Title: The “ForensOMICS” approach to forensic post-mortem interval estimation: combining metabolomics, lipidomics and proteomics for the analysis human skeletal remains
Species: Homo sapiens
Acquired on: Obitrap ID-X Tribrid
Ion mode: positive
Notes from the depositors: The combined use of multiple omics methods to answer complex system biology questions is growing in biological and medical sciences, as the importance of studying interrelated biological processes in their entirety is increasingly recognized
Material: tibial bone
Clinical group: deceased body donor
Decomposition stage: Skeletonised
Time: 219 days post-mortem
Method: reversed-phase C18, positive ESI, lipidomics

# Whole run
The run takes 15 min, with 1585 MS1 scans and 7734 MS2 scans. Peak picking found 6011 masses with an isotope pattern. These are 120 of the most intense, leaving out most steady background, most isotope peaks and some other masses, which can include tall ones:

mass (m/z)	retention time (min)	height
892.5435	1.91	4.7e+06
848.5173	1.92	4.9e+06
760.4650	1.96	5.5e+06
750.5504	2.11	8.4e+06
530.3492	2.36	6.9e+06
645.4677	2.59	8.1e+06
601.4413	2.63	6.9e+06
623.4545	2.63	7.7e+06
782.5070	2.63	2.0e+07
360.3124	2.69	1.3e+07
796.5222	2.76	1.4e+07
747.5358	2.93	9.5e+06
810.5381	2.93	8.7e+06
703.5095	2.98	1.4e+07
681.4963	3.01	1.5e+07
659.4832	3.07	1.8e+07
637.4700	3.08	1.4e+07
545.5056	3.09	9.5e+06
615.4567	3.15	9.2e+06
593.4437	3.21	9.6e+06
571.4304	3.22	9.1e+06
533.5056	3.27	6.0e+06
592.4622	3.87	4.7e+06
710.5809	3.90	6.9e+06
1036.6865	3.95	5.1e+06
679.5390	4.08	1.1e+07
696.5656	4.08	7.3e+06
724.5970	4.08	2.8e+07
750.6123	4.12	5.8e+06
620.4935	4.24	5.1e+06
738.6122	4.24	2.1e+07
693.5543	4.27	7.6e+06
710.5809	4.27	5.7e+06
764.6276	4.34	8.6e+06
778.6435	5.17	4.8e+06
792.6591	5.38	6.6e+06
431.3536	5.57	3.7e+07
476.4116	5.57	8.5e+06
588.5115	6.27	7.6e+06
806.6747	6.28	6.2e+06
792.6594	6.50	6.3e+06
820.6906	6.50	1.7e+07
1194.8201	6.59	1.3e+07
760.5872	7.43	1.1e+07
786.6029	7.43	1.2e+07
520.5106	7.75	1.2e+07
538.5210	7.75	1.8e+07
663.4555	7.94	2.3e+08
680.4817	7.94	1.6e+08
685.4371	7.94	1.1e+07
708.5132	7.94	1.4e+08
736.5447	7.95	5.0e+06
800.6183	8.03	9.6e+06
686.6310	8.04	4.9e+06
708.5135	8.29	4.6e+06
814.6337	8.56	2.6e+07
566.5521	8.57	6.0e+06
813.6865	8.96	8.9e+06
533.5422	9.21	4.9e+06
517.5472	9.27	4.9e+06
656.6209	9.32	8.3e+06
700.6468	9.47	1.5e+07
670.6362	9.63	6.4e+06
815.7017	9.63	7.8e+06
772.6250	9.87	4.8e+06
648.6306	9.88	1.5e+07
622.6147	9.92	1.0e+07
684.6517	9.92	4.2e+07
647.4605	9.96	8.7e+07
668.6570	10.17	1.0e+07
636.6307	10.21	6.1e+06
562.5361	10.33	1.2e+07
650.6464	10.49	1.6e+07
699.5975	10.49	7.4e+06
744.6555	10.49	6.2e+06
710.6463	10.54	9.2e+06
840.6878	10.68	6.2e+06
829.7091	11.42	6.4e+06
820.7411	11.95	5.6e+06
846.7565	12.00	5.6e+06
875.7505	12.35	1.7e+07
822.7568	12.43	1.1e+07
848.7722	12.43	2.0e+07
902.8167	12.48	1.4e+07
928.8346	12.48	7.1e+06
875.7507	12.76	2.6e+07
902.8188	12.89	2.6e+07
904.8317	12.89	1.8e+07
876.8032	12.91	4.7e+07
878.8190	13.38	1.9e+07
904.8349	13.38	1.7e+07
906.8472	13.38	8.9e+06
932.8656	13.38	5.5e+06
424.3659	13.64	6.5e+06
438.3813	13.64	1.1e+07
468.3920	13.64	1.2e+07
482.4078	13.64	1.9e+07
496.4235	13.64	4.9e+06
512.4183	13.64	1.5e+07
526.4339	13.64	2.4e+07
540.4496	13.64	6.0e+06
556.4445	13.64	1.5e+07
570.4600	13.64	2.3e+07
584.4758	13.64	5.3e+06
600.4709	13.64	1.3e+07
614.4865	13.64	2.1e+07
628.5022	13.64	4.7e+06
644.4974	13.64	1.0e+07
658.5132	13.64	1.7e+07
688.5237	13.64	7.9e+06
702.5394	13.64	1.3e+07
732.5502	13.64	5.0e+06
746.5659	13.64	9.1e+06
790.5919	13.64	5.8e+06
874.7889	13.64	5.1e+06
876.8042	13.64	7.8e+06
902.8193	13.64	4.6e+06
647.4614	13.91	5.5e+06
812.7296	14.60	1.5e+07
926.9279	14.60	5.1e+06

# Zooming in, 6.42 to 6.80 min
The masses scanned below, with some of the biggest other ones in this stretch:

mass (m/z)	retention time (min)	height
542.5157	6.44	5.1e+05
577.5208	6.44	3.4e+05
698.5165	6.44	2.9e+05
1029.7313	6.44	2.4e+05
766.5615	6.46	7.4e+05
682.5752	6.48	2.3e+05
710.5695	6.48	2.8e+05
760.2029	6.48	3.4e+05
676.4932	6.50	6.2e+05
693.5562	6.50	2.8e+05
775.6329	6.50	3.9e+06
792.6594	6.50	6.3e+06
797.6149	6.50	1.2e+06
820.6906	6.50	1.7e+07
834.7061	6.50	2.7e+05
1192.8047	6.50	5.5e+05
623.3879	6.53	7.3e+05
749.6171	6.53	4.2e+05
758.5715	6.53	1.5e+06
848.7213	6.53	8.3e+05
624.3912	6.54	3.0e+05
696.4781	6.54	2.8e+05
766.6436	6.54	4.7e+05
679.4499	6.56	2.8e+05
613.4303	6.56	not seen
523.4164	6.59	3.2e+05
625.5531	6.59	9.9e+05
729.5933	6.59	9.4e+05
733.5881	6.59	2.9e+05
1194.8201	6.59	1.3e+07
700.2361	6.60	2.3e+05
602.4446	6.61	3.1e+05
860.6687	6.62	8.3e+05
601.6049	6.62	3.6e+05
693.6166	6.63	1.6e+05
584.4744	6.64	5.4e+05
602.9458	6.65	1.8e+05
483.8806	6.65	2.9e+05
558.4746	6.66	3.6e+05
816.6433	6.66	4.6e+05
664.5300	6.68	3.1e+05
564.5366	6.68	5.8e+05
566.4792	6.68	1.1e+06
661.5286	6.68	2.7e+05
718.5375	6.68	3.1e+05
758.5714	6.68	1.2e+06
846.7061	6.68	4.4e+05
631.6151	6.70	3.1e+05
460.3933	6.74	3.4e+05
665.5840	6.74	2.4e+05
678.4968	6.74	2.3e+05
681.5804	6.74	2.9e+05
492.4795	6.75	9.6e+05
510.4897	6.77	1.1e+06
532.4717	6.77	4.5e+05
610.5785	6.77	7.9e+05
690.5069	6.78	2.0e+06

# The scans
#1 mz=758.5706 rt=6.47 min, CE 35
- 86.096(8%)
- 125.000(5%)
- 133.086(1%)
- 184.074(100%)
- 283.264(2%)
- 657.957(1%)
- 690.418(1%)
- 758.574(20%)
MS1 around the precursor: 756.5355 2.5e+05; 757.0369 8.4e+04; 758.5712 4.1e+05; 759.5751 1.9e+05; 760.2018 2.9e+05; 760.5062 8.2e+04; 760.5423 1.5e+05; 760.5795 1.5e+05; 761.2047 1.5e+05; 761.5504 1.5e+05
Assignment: PC 34:2, C42H80NO8P, [M+H]+; phosphatidylcholine by its class-specific fragments.
Assigned peaks:
758.574 precursor
184.074 C5H15NO4P+
125.000 C2H6O4P+
86.096 C5H12N+

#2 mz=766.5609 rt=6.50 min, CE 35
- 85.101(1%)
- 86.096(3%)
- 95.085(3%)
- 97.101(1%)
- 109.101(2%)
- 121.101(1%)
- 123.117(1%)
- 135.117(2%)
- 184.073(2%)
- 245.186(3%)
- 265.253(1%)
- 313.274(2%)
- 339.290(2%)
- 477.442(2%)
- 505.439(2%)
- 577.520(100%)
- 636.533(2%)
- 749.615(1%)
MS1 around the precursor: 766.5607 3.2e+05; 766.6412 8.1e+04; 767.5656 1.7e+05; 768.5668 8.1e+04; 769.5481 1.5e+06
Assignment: Fragments are those of a phosphatidylglycerol (or its isomer BMP). Mass fits PG 34:1, C40H77O10P, as [M+NH4]+. Sum composition; the individual chains are not resolved.
Assigned peaks:
577.520 C37H69O4+

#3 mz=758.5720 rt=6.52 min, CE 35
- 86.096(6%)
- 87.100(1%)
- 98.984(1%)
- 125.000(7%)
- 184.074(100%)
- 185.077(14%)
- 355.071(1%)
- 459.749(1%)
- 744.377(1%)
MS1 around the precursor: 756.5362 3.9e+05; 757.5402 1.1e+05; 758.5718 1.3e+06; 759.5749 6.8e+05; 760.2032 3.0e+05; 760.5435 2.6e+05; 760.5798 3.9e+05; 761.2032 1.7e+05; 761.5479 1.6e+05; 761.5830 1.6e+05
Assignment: Fragments are those of a phosphatidylcholine. Mass fits PC 34:2, C42H80NO8P, as [M+H]+.
Assigned peaks:
184.074 C5H15NO4P+
125.000 C2H6O4P+
86.096 C5H12N+

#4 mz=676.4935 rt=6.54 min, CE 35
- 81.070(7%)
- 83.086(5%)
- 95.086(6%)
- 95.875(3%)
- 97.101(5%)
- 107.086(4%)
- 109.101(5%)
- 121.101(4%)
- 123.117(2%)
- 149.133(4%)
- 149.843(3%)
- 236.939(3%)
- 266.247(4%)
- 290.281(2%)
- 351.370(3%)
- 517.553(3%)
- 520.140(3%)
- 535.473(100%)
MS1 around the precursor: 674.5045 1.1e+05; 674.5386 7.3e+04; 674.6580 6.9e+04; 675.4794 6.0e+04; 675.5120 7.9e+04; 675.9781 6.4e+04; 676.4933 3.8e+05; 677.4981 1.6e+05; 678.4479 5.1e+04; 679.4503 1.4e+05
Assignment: Level 3: PE 31:1 | C36H70NO8P | [M+H]+.
Assigned peaks:
535.473 C34H63O4+
109.101 C8H13+
97.101 C7H13+
95.086 C7H11+
83.086 C6H11+
81.070 C6H9+

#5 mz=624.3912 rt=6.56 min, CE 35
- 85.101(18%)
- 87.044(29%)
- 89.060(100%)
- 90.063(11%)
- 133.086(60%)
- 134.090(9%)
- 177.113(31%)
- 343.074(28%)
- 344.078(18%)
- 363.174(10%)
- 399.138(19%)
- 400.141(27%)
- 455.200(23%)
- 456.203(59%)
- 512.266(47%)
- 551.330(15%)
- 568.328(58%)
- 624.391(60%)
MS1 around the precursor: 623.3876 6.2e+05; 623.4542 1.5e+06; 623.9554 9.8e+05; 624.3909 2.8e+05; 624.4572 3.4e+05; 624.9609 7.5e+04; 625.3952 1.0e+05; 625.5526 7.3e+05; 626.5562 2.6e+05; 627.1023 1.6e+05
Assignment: Precursor loses C4H8 to 568.328. Fragments with one fitting formula: 89.060 C4H9O2+, 87.044 C4H7O2+, 85.101 C6H13+. No confident formula. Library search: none. The spectrum may be mixed.

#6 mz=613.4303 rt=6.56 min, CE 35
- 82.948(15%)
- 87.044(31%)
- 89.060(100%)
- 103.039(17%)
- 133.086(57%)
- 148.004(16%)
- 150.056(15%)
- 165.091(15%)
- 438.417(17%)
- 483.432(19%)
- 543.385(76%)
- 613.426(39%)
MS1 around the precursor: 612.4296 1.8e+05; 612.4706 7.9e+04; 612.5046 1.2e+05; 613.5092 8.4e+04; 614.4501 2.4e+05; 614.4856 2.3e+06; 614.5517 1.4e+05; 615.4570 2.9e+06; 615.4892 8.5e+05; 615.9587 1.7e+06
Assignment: Fragments with one fitting formula: 103.039 C4H7O3+, 89.060 C4H9O2+, 87.044 C4H7O2+. No confident formula. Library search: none.

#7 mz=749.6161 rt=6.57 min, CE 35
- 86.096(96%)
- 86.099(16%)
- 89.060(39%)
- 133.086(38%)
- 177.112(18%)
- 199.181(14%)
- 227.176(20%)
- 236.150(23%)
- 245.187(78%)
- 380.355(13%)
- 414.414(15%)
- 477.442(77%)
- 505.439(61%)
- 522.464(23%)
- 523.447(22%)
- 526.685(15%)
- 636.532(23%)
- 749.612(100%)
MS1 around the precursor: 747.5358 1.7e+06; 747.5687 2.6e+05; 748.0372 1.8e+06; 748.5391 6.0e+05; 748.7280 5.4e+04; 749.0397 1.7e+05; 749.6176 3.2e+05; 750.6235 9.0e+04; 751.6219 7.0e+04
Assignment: Fragments with one fitting formula: 89.060 C4H9O2+, 86.096 C5H12N+. No confident formula. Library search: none.

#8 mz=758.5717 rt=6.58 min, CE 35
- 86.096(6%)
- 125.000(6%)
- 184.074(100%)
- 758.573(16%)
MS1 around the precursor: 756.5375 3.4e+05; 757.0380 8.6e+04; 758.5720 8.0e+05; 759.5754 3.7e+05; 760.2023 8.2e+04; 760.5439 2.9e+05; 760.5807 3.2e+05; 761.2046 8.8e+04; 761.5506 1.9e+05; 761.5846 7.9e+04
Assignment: Lipid PC 34:2 (C42H80NO8P, [M+H]+); chains and positions are not fixed. Confidence 0.99.
Assigned peaks:
758.573 precursor
184.074 C5H15NO4P+
125.000 C2H6O4P+
86.096 C5H12N+

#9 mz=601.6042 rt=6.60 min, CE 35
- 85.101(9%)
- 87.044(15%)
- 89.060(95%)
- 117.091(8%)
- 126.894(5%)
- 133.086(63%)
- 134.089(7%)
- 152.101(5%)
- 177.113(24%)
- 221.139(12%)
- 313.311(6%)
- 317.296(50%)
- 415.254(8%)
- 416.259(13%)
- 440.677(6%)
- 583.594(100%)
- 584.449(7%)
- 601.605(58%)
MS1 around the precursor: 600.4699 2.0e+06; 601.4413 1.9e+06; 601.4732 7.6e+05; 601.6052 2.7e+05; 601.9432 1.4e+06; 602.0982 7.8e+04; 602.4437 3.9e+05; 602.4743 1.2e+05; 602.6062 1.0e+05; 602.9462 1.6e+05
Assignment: Precursor loses H2O to 583.594. Fragments with one fitting formula: 117.091 C6H13O2+, 89.060 C4H9O2+, 87.044 C4H7O2+, 85.101 C6H13+. No confident formula. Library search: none. The spectrum may be mixed.

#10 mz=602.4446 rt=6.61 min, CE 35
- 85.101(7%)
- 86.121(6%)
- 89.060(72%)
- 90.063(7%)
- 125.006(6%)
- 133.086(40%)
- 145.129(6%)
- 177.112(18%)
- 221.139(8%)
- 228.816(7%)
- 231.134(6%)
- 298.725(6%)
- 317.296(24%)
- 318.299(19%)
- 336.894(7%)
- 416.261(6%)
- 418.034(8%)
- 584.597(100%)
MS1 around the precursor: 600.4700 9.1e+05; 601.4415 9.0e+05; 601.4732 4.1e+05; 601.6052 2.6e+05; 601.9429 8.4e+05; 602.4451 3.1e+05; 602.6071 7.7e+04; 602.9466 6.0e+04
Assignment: Fragments with one fitting formula: 89.060 C4H9O2+, 85.101 C6H13+. No confident formula. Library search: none. The spectrum may be mixed.

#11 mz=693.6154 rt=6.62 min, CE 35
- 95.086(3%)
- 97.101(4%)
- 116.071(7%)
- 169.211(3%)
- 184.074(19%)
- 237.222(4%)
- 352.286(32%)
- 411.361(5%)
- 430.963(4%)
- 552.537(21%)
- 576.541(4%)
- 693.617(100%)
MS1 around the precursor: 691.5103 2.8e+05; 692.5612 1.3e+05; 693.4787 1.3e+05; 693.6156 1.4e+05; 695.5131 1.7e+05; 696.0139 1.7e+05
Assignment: Fragments with one fitting formula: 116.071 C5H10NO2+, 97.101 C7H13+, 95.086 C7H11+. No confident formula. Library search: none.

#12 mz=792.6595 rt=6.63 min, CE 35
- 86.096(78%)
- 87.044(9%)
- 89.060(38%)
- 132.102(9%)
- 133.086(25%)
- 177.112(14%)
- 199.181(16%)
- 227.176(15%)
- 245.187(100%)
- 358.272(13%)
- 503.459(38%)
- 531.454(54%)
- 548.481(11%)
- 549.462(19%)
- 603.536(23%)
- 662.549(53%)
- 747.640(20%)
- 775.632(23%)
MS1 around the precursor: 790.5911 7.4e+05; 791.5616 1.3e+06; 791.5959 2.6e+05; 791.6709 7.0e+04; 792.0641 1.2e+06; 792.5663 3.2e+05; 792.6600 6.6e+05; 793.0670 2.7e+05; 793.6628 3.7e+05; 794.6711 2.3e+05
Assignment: Ion C45H86N5O6+, likely [M+NH4]+ of C45H82N4O6; structure open. Confidence 0.72. The spectrum may be mixed.
Assigned peaks:
775.632 C45H83N4O6+ (loss of NH3)
603.536 C39H71O4+
531.454 C33H59N2O3+
503.459 C32H59N2O2+
245.187 C12H25N2O3+
227.176 C12H23N2O2+
199.181 C11H23N2O+
132.102 C6H14NO2+
87.044 C4H7O2+
86.096 C5H12N+

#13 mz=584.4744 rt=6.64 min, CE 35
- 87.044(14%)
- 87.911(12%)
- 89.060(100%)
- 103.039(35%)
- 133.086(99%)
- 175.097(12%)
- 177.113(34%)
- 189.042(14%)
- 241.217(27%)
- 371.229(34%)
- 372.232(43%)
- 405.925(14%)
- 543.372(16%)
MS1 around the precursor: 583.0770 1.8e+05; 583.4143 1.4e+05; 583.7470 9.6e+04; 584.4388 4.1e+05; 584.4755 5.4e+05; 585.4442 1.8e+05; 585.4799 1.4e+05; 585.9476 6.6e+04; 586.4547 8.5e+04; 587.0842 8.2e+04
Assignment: [M+NH4]+ of C30H62O9; a weak lead is CCCCCCCCCCCCCCOCCOCCOCCOCCOCCOCCOCCOCCO or something close to it. Confidence 0.51. Class: Organooxygen compounds.
Assigned peaks:
371.229 C16H35O9+
241.217 C15H29O2+
177.113 C8H17O4+
175.097 C8H15O4+
103.039 C4H7O3+
89.060 C4H9O2+
87.044 C4H7O2+
Structure candidates for C30H62O9 [M+NH4]+, most likely first:
0.34 CCCCCCCCCCCCCCOCCOCCOCCOCCOCCOCCOCCOCCO
0.66 none of these

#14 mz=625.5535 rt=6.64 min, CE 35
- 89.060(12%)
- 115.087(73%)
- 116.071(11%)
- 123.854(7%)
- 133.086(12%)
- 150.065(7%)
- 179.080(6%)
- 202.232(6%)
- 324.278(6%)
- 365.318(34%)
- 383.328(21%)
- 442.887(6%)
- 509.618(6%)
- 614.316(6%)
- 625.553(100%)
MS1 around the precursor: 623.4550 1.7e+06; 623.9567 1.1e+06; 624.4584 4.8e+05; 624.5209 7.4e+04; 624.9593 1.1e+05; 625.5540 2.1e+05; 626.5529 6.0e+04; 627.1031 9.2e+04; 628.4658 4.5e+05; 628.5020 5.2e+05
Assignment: Ion C37H73N2O5+, likely [M+H]+ of C37H72N2O5; structure open. Confidence 0.91.
Assigned peaks:
625.553 precursor
383.328 C22H43N2O3+
116.071 C5H10NO2+
115.087 C5H11N2O+
Structure candidates for C37H72N2O5 [M+H]+, most likely first:
0.13 Ornithine-containing lipid, CC(C)CCCCCCCCCCCC(=O)OC(CCCCCCCCCCCC(C)C)CC(=O)NC(CCCN)C(=O)O
0.06 NAOrn 15:0/17:0, CCCCCCCCCCCCCCC(=O)OC(CCCCCCCC)CCCCCCCC(=O)NC(CCCN)C(=O)O
0.05 5-amino-2-(9-decanoyloxydocosanoylamino)pentanoic acid, CCCCCCCCCCCCCC(CCCCCCCC(=O)NC(CCCN)C(=O)O)OC(=O)CCCCCCCCC
0.04 5-amino-2-(9-tridecanoyloxynonadecanoylamino)pentanoic acid, CCCCCCCCCCCCC(=O)OC(CCCCCCCCCC)CCCCCCCC(=O)NC(CCCN)C(=O)O
0.04 5-amino-2-(9-dodecanoyloxyicosanoylamino)pentanoic acid, CCCCCCCCCCCC(=O)OC(CCCCCCCCCCC)CCCCCCCC(=O)NC(CCCN)C(=O)O
0.68 none of these

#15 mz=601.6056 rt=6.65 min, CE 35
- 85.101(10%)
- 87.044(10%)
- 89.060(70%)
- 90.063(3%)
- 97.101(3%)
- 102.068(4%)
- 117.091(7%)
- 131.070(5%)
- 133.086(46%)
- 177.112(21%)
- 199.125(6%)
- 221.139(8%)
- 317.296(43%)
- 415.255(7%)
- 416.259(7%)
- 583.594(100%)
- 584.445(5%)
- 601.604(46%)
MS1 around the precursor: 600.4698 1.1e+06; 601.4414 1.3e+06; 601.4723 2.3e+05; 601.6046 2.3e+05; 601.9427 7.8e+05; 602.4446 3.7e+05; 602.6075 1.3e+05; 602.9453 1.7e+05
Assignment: Precursor loses H2O to 583.594. Fragments with one fitting formula: 131.070 C6H11O3+, 117.091 C6H13O2+, 89.060 C4H9O2+, 87.044 C4H7O2+, 85.101 C6H13+. No confident formula. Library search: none. The spectrum may be mixed.

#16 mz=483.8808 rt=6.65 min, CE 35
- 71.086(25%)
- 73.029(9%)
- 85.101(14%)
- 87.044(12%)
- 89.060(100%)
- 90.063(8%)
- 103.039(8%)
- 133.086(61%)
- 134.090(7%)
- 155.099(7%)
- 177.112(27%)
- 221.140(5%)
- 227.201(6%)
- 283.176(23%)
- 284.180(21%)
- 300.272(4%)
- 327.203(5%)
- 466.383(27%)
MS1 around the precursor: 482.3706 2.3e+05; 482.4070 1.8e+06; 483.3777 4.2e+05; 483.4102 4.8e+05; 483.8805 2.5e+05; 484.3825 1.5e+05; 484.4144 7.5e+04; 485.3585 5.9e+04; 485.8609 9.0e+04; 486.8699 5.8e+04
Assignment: Fragments with one fitting formula: 103.039 C4H7O3+, 89.060 C4H9O2+, 87.044 C4H7O2+, 85.101 C6H13+, 73.029 C3H5O2+, 71.086 C5H11+. No confident formula. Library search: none. The spectrum may be mixed.

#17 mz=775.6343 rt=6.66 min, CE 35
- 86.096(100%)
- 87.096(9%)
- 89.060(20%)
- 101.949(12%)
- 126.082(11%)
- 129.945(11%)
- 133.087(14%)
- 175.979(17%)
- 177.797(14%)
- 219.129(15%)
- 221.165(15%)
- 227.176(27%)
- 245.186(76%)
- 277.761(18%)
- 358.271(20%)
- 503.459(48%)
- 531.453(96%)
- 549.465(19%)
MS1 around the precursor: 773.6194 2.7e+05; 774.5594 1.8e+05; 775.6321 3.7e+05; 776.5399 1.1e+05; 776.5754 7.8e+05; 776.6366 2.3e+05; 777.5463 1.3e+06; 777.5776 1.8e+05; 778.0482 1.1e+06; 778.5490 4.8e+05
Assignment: Comes out with scan 12, and together they fit one molecule, C45H82N4O6, as [M+NH4]+ there and [M+H]+ here. The ion is then C45H83N4O6+.
Assigned peaks:
531.453 C33H59N2O3+
503.459 C32H59N2O2+
358.271 C18H36N3O4+
245.186 C12H25N2O3+
227.176 C12H23N2O2+
221.165 C13H21N2O+
86.096 C5H12N+

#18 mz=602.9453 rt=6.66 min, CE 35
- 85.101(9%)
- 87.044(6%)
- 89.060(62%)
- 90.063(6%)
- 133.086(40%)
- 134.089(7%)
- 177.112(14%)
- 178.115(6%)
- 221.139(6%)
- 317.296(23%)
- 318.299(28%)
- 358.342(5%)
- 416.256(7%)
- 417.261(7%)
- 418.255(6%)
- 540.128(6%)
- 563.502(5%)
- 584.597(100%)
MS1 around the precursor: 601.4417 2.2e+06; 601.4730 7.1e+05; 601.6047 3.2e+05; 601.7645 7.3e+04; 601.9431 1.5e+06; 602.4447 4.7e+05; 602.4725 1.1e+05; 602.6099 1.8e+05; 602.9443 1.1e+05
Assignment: Fragments with one fitting formula: 89.060 C4H9O2+, 87.044 C4H7O2+, 85.101 C6H13+. No confident formula. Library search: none. The spectrum may be mixed.

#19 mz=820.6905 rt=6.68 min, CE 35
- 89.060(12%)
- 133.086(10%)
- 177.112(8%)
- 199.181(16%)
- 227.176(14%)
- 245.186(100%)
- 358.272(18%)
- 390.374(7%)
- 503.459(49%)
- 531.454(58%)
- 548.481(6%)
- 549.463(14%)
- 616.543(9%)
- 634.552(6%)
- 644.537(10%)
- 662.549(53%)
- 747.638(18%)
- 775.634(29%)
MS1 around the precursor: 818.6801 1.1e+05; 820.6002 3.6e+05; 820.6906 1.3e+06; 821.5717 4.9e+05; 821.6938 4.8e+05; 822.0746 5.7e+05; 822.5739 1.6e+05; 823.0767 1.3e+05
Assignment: Precursor loses C2H7N to 775.634. Fragments with one fitting formula: 89.060 C4H9O2+. No confident formula. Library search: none.

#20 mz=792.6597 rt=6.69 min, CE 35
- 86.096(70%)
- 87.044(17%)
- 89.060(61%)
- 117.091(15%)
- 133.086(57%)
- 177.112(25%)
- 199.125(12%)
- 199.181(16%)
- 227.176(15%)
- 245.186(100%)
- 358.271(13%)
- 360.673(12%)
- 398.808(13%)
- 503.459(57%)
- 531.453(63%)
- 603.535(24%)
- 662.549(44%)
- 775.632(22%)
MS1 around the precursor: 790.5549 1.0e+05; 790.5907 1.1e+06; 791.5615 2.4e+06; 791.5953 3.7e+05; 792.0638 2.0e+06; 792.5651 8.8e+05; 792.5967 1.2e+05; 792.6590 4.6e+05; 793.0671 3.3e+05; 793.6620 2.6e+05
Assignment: Tentative composition C45H86N5O6+. A better scan would help confirm this. Confidence 0.76. The spectrum may be mixed.
Assigned peaks:
775.632 C45H83N4O6+ (loss of NH3)
603.535 C39H71O4+
531.453 C33H59N2O3+
503.459 C32H59N2O2+
245.186 C12H25N2O3+
227.176 C12H23N2O2+
199.181 C11H23N2O+
117.091 C6H13O2+
87.044 C4H7O2+
86.096 C5H12N+

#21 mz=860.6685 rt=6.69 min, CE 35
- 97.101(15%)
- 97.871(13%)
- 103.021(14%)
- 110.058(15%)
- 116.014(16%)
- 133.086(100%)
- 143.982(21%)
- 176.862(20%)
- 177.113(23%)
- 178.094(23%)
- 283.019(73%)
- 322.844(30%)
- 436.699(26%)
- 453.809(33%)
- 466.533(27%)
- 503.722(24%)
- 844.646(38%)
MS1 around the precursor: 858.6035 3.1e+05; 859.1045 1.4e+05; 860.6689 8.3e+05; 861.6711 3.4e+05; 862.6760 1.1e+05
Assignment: Tentative composition C44H94NO14+. A better scan would help confirm this.

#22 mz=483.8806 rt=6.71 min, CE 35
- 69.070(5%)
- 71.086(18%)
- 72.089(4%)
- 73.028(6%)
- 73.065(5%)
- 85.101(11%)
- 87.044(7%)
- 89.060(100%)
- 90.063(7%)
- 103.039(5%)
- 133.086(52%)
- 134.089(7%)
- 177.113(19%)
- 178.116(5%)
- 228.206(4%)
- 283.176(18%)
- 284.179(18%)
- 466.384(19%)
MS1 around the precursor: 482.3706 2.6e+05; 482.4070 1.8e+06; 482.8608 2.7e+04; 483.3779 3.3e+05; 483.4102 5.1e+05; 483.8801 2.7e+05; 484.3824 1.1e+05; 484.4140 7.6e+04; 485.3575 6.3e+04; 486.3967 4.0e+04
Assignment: Fragments with one fitting formula: 89.060 C4H9O2+, 87.044 C4H7O2+, 85.101 C6H13+, 73.028 C3H5O2+, 71.086 C5H11+. No confident formula. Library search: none. The spectrum may be mixed.

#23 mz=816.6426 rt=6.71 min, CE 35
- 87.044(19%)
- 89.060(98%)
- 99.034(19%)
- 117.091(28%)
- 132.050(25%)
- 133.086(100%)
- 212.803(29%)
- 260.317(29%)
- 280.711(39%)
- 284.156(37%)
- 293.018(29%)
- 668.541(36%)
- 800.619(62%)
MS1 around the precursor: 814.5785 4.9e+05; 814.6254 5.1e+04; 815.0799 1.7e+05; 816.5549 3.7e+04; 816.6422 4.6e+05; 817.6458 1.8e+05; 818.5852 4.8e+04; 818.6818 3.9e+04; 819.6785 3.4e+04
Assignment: Tentative composition C42H90NO13+. A better scan would help confirm this. Confidence 0.71.
Assigned peaks:
284.156 C22H20+•
117.091 C6H13O2+
89.060 C4H9O2+
87.044 C4H7O2+

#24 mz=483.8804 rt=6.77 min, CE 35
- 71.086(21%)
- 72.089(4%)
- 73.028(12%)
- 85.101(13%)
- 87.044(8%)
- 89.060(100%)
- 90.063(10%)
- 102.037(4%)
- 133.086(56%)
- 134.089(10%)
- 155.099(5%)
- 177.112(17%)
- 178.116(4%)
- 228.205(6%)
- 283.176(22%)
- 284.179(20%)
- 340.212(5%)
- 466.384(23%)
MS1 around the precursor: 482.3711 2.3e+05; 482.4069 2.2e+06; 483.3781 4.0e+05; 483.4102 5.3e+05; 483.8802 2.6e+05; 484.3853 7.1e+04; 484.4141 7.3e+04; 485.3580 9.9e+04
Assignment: Fragments with one fitting formula: 89.060 C4H9O2+, 87.044 C4H7O2+, 85.101 C6H13+, 73.028 C3H5O2+, 71.086 C5H11+. No confident formula. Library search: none. The spectrum may be mixed.

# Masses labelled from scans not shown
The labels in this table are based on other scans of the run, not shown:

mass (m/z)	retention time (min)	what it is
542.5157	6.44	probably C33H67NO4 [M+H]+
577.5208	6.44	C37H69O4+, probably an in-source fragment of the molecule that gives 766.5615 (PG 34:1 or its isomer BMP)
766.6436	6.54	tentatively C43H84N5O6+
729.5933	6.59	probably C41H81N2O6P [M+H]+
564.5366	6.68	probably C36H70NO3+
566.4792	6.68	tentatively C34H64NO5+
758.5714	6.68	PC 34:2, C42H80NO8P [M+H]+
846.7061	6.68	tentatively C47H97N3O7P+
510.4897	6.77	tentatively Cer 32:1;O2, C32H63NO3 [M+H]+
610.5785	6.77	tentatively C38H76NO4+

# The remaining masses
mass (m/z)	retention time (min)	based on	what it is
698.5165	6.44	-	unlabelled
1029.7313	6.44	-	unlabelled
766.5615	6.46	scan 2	PG 34:1 or its isomer BMP, C40H77O10P [M+NH4]+
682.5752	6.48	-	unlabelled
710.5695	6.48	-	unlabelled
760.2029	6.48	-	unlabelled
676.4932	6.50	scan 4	PE 31:1, C36H70NO8P [M+H]+
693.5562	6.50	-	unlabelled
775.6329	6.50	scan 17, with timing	probably [M+H]+ of the molecule that gives 792.6594 (C45H82N4O6)
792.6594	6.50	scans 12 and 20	probably C45H82N4O6 [M+NH4]+ (the spectrum may be mixed)
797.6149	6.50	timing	probably [M+Na]+ of the molecule that gives 792.6594 (C45H82N4O6)
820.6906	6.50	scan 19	unlabelled
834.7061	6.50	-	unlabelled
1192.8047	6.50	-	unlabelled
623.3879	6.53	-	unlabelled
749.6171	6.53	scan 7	unlabelled
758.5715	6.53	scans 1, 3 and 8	PC 34:2, C42H80NO8P [M+H]+
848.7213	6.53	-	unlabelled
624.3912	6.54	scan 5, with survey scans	probably an isotope peak of 623.3879
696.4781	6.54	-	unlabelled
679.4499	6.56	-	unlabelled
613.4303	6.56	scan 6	unlabelled
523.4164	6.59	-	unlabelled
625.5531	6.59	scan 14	probably C37H72N2O5 [M+H]+
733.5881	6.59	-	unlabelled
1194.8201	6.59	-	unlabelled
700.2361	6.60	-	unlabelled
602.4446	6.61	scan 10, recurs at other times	unlabelled (perhaps background, or a peak's tail)
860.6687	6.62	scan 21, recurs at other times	tentatively C44H94NO14+ (perhaps background, or a peak's tail)
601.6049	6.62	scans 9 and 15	unlabelled
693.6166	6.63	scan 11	unlabelled
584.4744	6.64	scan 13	tentatively CCCCCCCCCCCCCCOCCOCCOCCOCCOCCOCCOCCOCCO or an isomer, C30H62O9 [M+NH4]+, usually a lab contaminant
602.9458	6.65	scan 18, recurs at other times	unlabelled (perhaps background, or a peak's tail)
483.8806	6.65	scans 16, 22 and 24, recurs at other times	unlabelled (perhaps background, or a peak's tail)
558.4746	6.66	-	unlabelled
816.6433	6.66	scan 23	tentatively C42H90NO13+
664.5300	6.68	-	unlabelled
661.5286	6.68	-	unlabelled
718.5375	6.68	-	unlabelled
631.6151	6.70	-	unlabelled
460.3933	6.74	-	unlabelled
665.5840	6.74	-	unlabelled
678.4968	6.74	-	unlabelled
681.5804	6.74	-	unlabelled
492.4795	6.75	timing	probably [M+H-H2O]+ of the molecule that gives 510.4897 (tentatively Cer 32:1;O2)
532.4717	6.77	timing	probably [M+Na]+ of the molecule that gives 510.4897 (tentatively Cer 32:1;O2)
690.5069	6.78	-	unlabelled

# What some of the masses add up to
- At 6.46 min, 2 masses probably come from one molecule, PG 34:1 or its isomer BMP (C40H77O10P): 766.5615 [M+NH4]+ and 577.5208 fragment.
- At 6.50 min, 3 masses probably come from one molecule, C45H82N4O6: 792.6594 [M+NH4]+, 775.6329 [M+H]+ and 797.6149 [M+Na]+.
- At 6.77 min, 3 masses probably come from one molecule, tentatively Cer 32:1;O2 (C32H63NO3): 510.4897 [M+H]+, 532.4717 [M+Na]+ and 492.4795 [M+H-H2O]+.